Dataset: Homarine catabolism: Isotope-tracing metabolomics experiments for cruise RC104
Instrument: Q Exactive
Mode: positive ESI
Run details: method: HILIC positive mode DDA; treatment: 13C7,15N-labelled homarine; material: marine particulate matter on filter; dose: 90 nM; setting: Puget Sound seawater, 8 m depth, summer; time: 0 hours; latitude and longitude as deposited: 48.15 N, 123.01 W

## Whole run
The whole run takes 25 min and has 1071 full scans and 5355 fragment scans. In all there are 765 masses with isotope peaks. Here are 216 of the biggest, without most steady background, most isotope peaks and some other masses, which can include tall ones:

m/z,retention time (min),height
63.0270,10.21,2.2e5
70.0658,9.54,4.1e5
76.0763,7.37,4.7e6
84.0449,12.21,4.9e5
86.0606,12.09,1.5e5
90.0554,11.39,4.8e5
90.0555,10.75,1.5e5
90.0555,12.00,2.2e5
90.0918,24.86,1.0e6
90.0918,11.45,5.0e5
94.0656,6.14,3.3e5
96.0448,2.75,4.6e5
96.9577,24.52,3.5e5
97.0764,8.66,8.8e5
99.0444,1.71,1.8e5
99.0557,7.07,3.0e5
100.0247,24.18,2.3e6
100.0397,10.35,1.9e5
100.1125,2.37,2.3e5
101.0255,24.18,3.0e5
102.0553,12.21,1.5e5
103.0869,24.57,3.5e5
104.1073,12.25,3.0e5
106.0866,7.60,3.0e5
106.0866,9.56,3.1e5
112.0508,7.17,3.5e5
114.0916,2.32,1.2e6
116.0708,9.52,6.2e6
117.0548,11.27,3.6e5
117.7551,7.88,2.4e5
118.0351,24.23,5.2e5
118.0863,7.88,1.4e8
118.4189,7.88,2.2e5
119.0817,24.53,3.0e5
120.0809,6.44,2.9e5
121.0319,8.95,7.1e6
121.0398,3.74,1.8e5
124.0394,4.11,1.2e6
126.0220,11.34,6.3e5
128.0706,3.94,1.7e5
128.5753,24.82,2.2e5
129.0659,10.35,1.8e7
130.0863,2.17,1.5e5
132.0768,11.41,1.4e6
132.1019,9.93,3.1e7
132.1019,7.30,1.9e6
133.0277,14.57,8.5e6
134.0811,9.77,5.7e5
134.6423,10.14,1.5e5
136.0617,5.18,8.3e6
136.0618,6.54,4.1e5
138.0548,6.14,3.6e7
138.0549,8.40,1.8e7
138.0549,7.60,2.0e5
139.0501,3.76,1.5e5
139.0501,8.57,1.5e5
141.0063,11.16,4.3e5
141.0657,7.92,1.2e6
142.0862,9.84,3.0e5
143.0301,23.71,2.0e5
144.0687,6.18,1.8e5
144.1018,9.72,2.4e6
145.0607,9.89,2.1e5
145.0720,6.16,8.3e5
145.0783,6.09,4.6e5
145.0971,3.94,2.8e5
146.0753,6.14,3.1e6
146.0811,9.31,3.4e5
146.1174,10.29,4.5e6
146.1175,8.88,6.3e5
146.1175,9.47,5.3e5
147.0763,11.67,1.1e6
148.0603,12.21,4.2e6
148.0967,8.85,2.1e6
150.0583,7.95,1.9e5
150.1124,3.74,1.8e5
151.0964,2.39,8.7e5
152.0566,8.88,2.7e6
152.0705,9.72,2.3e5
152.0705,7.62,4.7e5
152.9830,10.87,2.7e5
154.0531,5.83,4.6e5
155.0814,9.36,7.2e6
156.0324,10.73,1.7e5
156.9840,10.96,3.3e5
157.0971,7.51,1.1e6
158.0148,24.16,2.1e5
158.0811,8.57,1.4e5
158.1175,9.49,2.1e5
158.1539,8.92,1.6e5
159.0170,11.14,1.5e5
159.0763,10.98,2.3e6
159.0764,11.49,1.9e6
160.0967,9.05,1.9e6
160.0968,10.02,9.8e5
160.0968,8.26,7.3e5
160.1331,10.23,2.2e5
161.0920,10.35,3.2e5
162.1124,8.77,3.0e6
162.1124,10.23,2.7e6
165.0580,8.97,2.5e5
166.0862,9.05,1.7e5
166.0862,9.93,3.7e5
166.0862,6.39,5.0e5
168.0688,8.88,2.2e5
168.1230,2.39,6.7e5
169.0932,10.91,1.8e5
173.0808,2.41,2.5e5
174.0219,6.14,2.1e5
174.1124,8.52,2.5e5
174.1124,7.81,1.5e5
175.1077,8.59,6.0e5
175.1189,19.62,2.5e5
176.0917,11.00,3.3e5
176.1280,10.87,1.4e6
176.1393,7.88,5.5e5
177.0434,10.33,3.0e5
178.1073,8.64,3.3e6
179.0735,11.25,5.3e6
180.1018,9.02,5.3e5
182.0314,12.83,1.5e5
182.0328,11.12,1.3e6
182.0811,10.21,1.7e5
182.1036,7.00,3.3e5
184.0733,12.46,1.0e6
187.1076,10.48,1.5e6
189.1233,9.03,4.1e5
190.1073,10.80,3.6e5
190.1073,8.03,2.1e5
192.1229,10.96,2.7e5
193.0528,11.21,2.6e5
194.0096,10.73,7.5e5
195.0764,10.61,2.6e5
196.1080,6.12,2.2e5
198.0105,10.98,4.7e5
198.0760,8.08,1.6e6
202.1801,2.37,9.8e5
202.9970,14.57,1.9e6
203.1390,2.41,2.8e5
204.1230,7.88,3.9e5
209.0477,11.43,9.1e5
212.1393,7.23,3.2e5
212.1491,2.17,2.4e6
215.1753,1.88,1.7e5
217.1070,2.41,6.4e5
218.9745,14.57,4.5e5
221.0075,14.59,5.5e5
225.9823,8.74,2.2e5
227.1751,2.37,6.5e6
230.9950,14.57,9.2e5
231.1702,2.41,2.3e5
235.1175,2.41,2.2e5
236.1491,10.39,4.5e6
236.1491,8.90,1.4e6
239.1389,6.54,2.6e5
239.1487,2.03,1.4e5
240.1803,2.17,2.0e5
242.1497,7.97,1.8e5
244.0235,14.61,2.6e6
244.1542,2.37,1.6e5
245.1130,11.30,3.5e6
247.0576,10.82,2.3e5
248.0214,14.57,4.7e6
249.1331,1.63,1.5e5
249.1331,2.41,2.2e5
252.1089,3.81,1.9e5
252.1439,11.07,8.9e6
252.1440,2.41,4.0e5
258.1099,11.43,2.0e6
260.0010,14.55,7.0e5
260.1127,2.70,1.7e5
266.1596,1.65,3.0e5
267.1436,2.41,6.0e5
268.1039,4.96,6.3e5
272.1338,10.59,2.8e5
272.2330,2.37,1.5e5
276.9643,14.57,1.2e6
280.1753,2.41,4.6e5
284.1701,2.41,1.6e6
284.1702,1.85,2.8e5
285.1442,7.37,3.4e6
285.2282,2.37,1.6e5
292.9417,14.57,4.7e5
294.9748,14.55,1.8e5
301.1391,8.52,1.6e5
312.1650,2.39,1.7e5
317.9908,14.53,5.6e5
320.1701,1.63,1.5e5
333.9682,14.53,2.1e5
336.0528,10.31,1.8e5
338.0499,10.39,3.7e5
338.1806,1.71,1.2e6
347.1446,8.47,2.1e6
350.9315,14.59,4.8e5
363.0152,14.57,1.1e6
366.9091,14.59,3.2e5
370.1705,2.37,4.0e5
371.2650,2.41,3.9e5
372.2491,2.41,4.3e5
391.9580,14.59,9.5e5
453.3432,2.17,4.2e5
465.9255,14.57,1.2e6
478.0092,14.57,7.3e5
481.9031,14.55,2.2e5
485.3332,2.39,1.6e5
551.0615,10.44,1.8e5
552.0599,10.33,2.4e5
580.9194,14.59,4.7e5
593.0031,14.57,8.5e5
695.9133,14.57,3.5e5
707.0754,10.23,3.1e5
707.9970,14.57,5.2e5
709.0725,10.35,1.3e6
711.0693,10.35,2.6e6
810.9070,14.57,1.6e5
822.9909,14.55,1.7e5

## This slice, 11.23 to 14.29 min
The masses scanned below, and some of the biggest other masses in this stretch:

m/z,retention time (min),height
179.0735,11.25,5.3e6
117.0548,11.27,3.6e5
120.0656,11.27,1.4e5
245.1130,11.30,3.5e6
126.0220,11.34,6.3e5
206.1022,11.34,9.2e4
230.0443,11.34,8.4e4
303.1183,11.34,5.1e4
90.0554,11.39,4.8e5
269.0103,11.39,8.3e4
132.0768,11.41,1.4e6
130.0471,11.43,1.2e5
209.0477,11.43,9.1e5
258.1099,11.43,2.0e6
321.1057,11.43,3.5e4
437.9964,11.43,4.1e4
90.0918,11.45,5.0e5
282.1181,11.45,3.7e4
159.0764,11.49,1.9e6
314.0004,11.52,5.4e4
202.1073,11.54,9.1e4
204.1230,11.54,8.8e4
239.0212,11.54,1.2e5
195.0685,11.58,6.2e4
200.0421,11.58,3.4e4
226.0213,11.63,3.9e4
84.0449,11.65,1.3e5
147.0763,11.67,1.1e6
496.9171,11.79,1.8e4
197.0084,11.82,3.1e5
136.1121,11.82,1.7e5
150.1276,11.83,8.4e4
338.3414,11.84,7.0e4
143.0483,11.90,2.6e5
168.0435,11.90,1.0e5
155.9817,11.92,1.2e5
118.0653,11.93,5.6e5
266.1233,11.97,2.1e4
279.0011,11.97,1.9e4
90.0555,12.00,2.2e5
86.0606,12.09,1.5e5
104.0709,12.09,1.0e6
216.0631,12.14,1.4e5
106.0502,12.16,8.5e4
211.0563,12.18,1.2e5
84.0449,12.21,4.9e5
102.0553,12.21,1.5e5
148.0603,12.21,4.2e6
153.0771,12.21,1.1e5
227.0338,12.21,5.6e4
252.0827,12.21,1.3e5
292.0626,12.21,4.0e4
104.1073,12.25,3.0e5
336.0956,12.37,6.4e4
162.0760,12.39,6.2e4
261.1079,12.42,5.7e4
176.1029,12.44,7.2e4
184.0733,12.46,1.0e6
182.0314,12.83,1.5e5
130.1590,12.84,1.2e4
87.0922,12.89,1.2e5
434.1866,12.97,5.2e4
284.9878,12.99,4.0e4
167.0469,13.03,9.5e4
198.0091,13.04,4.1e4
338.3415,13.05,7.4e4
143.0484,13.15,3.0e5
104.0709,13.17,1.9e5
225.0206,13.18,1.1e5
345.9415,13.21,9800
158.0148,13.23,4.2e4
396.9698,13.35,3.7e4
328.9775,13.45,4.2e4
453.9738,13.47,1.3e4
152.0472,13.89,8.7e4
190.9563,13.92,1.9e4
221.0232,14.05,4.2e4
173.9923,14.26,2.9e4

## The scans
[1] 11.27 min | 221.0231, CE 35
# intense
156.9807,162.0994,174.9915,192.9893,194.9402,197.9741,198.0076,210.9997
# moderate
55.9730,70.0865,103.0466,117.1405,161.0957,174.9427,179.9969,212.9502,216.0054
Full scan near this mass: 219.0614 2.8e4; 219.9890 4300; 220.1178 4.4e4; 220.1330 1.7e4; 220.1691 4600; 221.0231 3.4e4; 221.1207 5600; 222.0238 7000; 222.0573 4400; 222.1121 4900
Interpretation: Likely inorganic or metal-containing ion. Estimated probability 0.80.

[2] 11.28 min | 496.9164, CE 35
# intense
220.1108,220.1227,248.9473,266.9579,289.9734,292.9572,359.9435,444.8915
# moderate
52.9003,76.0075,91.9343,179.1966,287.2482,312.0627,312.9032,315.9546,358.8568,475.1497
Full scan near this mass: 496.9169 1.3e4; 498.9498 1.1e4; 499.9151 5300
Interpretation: Likely inorganic or metal-containing ion. Estimated probability 0.65.

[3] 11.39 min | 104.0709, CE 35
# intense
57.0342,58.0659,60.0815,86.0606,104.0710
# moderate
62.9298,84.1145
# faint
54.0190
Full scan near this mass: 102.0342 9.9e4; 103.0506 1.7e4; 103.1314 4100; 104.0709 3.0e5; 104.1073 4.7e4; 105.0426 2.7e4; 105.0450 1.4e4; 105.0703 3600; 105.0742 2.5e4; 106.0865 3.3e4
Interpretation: Likely 3-aminoisobutanoic acid, CC(CN)C(=O)O (C4H9NO2, [M+H]+). Estimated probability 0.73. Class: Carboxylic acids and derivatives.
Possible structures for C4H9NO2 [M+H]+ (probability):
  3-aminoisobutanoic acid, CC(CN)C(=O)O, p=0.73
  other, p=0.27
Peak assignments:
  57.0342: C3H5O+ loss of CH5NO
  58.0659: C3H8N+ loss of CH2O2
  60.0815: C3H10N+ loss of CO2
  86.0606: C4H8NO+ loss of H2O
  104.0710: precursor

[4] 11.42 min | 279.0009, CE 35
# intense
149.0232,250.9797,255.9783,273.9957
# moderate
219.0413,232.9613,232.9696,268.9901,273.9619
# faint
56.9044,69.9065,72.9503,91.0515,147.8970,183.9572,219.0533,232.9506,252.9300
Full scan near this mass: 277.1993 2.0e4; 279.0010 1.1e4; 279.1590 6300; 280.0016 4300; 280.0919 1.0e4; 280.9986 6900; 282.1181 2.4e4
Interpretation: Likely inorganic or metal-containing ion. Estimated probability 0.80.

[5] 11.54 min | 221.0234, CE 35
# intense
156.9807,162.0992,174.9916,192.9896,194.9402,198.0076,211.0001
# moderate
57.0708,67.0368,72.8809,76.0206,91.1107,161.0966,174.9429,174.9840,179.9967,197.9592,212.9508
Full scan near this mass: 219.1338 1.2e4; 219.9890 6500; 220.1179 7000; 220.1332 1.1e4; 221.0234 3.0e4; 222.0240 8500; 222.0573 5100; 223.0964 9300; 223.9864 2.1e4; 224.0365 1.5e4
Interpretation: Likely inorganic or metal-containing ion. Estimated probability 0.80.

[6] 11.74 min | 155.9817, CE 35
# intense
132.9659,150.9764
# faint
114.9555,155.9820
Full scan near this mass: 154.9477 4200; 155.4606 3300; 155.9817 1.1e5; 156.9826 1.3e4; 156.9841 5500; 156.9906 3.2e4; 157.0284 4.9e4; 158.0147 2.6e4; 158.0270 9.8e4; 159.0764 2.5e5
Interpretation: Likely inorganic or metal-containing ion. Estimated probability 0.80.

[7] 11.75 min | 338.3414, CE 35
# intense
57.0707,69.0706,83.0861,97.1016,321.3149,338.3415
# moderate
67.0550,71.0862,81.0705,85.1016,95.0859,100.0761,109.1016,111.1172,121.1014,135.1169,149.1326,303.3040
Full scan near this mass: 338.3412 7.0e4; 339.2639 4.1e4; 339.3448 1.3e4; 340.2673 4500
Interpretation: Likely the lipid FA 22:1 amide (C22H43NO, [M+H]+). Estimated probability 0.85.
Peak assignments:
  57.0707: C4H9+
  67.0550: C5H7+
  69.0706: C5H9+
  71.0862: C5H11+
  81.0705: C6H9+
  83.0861: C6H11+
  85.1016: C6H13+
  95.0859: C7H11+
  97.1016: C7H13+
  100.0761: C5H10NO+
  109.1016: C8H13+
  111.1172: C8H15+
  121.1014: C9H13+
  135.1169: C10H15+
  149.1326: C11H17+
  338.3415: precursor

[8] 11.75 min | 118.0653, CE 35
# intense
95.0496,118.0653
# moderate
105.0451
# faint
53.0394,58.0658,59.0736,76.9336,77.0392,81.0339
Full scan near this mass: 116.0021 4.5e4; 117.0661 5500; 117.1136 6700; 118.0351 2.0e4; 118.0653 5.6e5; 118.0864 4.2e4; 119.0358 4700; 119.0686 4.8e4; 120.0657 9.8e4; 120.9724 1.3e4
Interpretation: Tentative composition C8H8N+.

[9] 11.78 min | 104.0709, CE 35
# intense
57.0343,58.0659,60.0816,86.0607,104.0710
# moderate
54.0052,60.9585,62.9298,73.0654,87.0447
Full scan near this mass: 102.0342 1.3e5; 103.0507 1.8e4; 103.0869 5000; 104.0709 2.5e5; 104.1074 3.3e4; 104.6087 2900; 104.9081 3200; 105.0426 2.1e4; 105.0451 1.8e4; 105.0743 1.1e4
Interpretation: Likely 3-aminoisobutanoic acid, CC(CN)C(=O)O (C4H9NO2, [M+H]+). Estimated probability 0.72. Class: Carboxylic acids and derivatives.
Possible structures for C4H9NO2 [M+H]+ (probability):
  3-aminoisobutanoic acid, CC(CN)C(=O)O, p=0.72
  other, p=0.28
Peak assignments:
  57.0343: C3H5O+ loss of CH5NO
  58.0659: C3H8N+ loss of CH2O2
  60.0816: C3H10N+ loss of CO2
  86.0607: C4H8NO+ loss of H2O
  87.0447: C4H7O2+ loss of NH3
  104.0710: precursor

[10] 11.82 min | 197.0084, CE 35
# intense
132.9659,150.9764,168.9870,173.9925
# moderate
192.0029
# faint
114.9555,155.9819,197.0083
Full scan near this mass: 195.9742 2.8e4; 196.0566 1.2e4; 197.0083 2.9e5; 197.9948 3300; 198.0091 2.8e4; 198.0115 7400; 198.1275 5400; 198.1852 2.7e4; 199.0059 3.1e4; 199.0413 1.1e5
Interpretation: Likely inorganic or metal-containing ion. Estimated probability 0.80.

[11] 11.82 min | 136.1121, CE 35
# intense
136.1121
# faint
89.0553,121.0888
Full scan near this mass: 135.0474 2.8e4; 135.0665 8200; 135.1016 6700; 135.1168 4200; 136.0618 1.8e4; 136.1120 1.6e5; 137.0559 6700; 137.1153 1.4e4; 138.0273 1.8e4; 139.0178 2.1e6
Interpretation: Composition C9H14N+; not identified further. This scan alone may not settle the call. Estimated probability 0.98.
Peak assignments:
  121.0888: C8H11N+•
  136.1121: precursor

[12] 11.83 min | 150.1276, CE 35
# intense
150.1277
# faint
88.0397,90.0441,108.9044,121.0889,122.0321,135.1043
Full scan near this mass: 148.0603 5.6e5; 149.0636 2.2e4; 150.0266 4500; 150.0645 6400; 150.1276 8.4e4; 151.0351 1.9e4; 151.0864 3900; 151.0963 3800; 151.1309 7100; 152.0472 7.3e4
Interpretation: Composition C10H16N+; not identified further.

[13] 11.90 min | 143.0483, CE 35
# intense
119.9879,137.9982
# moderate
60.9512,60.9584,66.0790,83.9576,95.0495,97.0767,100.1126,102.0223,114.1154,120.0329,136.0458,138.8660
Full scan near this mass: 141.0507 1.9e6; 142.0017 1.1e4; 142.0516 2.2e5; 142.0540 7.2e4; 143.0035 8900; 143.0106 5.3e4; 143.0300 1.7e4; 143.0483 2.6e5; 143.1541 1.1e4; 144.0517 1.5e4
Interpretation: Tentative composition C2H11N2O3S+. This ion alone may not settle the call. Much of the strong signal is not assigned to this ion.

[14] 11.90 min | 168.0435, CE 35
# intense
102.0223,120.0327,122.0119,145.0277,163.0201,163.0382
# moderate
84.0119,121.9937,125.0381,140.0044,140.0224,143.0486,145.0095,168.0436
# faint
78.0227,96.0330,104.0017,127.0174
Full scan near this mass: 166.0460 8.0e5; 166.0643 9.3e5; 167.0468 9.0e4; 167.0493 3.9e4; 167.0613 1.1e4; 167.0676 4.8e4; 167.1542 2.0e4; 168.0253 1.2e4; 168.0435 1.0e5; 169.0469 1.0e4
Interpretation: Composition C3H10N3O3S+; not identified further. This scan alone may not settle the call. Much of the strong signal is not assigned to this ion.

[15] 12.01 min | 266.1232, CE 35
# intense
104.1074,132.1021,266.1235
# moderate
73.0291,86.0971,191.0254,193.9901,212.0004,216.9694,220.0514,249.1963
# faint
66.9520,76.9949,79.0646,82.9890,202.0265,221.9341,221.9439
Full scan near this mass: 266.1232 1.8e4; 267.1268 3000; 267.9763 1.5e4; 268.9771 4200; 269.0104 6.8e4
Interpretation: Tentative formulas, best first: C10H20NO7+, score 0.71. Under C10H20NO7+: fragments: 132.1021 C6H14NO2+, 104.1074 C5H14NO+, 86.0971 C5H12N+, 73.0291 C3H5O2+. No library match.

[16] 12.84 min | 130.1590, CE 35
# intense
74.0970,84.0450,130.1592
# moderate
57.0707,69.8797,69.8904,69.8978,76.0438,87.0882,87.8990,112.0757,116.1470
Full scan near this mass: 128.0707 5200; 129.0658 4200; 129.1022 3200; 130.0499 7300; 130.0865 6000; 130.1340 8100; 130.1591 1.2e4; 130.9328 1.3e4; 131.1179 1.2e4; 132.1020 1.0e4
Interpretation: Composition C8H20N+; not identified further. The spectrum may be mixed.

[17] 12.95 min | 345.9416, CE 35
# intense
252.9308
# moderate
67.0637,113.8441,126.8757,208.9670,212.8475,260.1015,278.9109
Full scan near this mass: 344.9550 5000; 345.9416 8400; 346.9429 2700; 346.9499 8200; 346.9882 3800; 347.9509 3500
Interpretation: Likely inorganic or metal-containing ion. Estimated probability 0.80.

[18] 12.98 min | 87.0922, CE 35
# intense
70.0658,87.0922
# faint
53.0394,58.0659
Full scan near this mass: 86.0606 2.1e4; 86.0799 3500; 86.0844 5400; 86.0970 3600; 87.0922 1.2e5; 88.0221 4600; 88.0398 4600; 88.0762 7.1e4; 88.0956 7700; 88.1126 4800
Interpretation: Likely formula C4H10N2 ([M+H]+, ion C4H11N2+). Estimated probability 0.87.
Peak assignments:
  70.0658: C4H8N+ loss of NH3
  87.0922: precursor

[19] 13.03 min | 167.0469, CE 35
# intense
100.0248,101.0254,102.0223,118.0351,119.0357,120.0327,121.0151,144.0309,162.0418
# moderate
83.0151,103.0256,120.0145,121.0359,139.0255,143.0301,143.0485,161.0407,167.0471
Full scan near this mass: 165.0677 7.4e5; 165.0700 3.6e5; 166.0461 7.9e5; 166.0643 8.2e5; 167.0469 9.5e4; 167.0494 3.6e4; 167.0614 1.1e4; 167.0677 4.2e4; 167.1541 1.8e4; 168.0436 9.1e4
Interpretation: No confident formula. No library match. The spectrum may be mixed.

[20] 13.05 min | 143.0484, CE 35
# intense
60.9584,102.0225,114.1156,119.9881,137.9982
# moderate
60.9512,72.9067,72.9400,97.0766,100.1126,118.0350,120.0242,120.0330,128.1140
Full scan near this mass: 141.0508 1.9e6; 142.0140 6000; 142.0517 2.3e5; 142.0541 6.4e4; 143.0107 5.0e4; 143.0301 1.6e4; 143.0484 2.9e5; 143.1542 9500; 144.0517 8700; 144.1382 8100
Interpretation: No confident formula. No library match.

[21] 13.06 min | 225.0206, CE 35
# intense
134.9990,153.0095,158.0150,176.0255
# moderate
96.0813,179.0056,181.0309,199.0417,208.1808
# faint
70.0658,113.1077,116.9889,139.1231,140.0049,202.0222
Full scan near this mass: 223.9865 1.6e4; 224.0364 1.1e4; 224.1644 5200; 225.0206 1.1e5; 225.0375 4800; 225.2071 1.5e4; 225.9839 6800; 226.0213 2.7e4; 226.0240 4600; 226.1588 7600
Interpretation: Mass differences fit CO2 to 181.0309. No confident formula. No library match.

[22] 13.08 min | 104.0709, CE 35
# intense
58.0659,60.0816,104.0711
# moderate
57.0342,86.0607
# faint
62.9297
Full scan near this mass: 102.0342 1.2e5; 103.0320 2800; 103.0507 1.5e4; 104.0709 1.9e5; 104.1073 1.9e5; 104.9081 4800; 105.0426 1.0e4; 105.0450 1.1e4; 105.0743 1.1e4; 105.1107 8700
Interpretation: Likely 3-aminoisobutanoic acid, CC(CN)C(=O)O (C4H9NO2, [M+H]+). Estimated probability 0.72. Class: Carboxylic acids and derivatives. The spectrum may be mixed.
Possible structures for C4H9NO2 [M+H]+ (probability):
  3-aminoisobutanoic acid, CC(CN)C(=O)O, p=0.72
  other, p=0.28
Peak assignments:
  57.0342: C3H5O+ loss of CH5NO
  58.0659: C3H8N+ loss of CH2O2
  60.0816: C3H10N+ loss of CO2
  86.0607: C4H8NO+ loss of H2O
  104.0711: precursor

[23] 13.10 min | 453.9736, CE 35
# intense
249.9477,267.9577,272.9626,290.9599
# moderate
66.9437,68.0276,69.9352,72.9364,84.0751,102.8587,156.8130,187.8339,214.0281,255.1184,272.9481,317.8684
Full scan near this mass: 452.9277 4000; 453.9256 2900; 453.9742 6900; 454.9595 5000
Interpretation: Likely inorganic or metal-containing ion. Estimated probability 0.80.

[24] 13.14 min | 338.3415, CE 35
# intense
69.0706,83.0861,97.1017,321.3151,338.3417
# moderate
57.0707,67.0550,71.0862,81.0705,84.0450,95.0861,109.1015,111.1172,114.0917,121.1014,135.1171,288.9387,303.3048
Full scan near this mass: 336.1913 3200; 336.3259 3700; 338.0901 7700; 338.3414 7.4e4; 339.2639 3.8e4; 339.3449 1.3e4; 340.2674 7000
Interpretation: Composition C22H44NO+; not identified further. Estimated probability 1.00. Class: Fatty Acyls.
Peak assignments:
  57.0707: C4H9+
  67.0550: C5H7+
  69.0706: C5H9+
  71.0862: C5H11+
  81.0705: C6H9+
  83.0861: C6H11+
  84.0450: C4H6NO+
  95.0861: C7H11+
  97.1017: C7H13+
  109.1015: C8H13+
  111.1172: C8H15+
  114.0917: C6H12NO+
  121.1014: C9H13+
  135.1171: C10H15+
  303.3048: C22H39+ loss of H2O + NH3
  338.3417: precursor

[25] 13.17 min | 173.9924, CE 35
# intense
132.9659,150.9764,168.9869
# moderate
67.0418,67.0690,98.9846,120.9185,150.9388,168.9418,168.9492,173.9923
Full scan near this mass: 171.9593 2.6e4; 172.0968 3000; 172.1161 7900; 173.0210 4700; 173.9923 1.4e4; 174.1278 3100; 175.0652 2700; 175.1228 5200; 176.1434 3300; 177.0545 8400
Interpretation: Likely inorganic or metal-containing ion. Estimated probability 0.80.

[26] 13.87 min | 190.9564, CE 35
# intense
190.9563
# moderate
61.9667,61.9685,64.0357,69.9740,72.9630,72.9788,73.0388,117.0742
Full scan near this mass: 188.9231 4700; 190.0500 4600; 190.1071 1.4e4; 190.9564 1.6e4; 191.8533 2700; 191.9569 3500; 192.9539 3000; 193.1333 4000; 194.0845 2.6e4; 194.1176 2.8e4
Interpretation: Likely inorganic or metal-containing ion. Estimated probability 0.65.

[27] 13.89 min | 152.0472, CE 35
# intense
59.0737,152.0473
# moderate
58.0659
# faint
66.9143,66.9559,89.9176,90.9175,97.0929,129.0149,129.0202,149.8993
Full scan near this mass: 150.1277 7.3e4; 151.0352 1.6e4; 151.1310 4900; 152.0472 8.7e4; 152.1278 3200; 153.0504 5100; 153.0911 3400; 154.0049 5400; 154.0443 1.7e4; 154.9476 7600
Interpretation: Composition C6H11KNO+; not identified further. This ion alone may not settle the call. Estimated probability 0.94.
Peak assignments:
  58.0659: C3H8N+ loss of C3H3KO
  152.0473: precursor

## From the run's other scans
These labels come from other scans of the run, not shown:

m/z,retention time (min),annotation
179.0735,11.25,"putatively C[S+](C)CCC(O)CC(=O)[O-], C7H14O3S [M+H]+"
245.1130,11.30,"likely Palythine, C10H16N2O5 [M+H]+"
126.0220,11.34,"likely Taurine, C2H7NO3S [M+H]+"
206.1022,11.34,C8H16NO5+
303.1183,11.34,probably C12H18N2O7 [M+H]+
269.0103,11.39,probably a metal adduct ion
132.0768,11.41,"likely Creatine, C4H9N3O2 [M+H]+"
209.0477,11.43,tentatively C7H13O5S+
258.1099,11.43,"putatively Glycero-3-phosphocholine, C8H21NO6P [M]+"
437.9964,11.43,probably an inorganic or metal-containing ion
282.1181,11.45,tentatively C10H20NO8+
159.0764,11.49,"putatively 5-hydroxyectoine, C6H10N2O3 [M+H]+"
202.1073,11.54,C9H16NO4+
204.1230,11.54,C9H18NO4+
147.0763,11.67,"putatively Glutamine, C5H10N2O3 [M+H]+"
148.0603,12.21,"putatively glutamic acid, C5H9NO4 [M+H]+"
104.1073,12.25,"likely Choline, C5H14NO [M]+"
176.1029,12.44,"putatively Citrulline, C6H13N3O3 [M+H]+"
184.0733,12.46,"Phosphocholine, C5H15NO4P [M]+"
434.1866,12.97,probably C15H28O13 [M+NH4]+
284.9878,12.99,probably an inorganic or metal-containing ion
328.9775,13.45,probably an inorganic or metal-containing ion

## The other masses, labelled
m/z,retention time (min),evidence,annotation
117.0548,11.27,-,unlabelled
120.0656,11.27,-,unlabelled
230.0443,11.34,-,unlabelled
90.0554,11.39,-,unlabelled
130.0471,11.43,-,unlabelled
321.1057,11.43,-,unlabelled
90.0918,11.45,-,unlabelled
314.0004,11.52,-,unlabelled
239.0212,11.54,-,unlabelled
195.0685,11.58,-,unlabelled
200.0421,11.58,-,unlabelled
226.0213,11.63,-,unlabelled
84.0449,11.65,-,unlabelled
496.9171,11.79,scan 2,probably an inorganic or metal-containing ion
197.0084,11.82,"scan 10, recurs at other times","probably an inorganic or metal-containing ion (perhaps background, or a peak's tail)"
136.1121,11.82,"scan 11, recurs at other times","probably C9H14N+ (perhaps background, or a peak's tail)"
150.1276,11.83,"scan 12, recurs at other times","probably C10H16N+ (perhaps background, or a peak's tail)"
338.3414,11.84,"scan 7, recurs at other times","likely FA 22:1 amide, C22H43NO [M+H]+, usually a lab contaminant (perhaps background, or a peak's tail)"
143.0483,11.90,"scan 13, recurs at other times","tentatively C2H11N2O3S+ (the spectrum may be mixed) (perhaps background, or a peak's tail)"
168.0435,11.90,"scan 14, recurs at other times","probably C3H10N3O3S+ (the spectrum may be mixed) (perhaps background, or a peak's tail)"
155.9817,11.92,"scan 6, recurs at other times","probably an inorganic or metal-containing ion (perhaps background, or a peak's tail)"
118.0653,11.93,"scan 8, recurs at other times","tentatively C8H8N+ (perhaps background, or a peak's tail)"
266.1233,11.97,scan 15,unlabelled
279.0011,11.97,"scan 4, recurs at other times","probably an inorganic or metal-containing ion (perhaps background, or a peak's tail)"
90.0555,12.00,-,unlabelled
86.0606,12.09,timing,probably [M+H-H2O]+ of the molecule that gives 104.0709 (likely 3-aminoisobutanoic acid)
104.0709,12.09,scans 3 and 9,"likely 3-aminoisobutanoic acid, C4H9NO2 [M+H]+"
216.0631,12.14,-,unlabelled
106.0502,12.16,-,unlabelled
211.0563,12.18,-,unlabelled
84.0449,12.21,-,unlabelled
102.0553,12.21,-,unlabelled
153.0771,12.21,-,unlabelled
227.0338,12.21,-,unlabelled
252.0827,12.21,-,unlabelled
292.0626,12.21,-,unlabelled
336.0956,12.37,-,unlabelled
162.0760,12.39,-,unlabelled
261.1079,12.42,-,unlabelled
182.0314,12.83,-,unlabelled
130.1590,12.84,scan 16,probably C8H20N+ (the spectrum may be mixed)
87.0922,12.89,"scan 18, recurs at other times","probably C4H10N2 [M+H]+ (perhaps background, or a peak's tail)"
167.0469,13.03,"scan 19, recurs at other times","unlabelled (perhaps background, or a peak's tail)"
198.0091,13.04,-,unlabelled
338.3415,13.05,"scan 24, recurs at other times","C22H44NO+ (perhaps background, or a peak's tail)"
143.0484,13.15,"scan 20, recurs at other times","unlabelled (perhaps background, or a peak's tail)"
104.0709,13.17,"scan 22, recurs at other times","likely 3-aminoisobutanoic acid, C4H9NO2 [M+H]+ (the spectrum may be mixed) (perhaps background, or a peak's tail)"
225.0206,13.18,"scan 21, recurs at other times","unlabelled (perhaps background, or a peak's tail)"
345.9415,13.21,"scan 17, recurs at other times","probably an inorganic or metal-containing ion (perhaps background, or a peak's tail)"
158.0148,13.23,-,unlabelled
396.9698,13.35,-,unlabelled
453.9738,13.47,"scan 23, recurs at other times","probably an inorganic or metal-containing ion (perhaps background, or a peak's tail)"
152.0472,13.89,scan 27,probably C6H11KNO+
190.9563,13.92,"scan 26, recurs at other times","probably an inorganic or metal-containing ion (perhaps background, or a peak's tail)"
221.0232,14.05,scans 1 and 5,probably an inorganic or metal-containing ion
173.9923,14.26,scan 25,probably an inorganic or metal-containing ion

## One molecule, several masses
- At 12.09 min, 2 masses probably come from one molecule, likely 3-aminoisobutanoic acid (C4H9NO2): 104.0709 [M+H]+ and 86.0606 [M+H-H2O]+.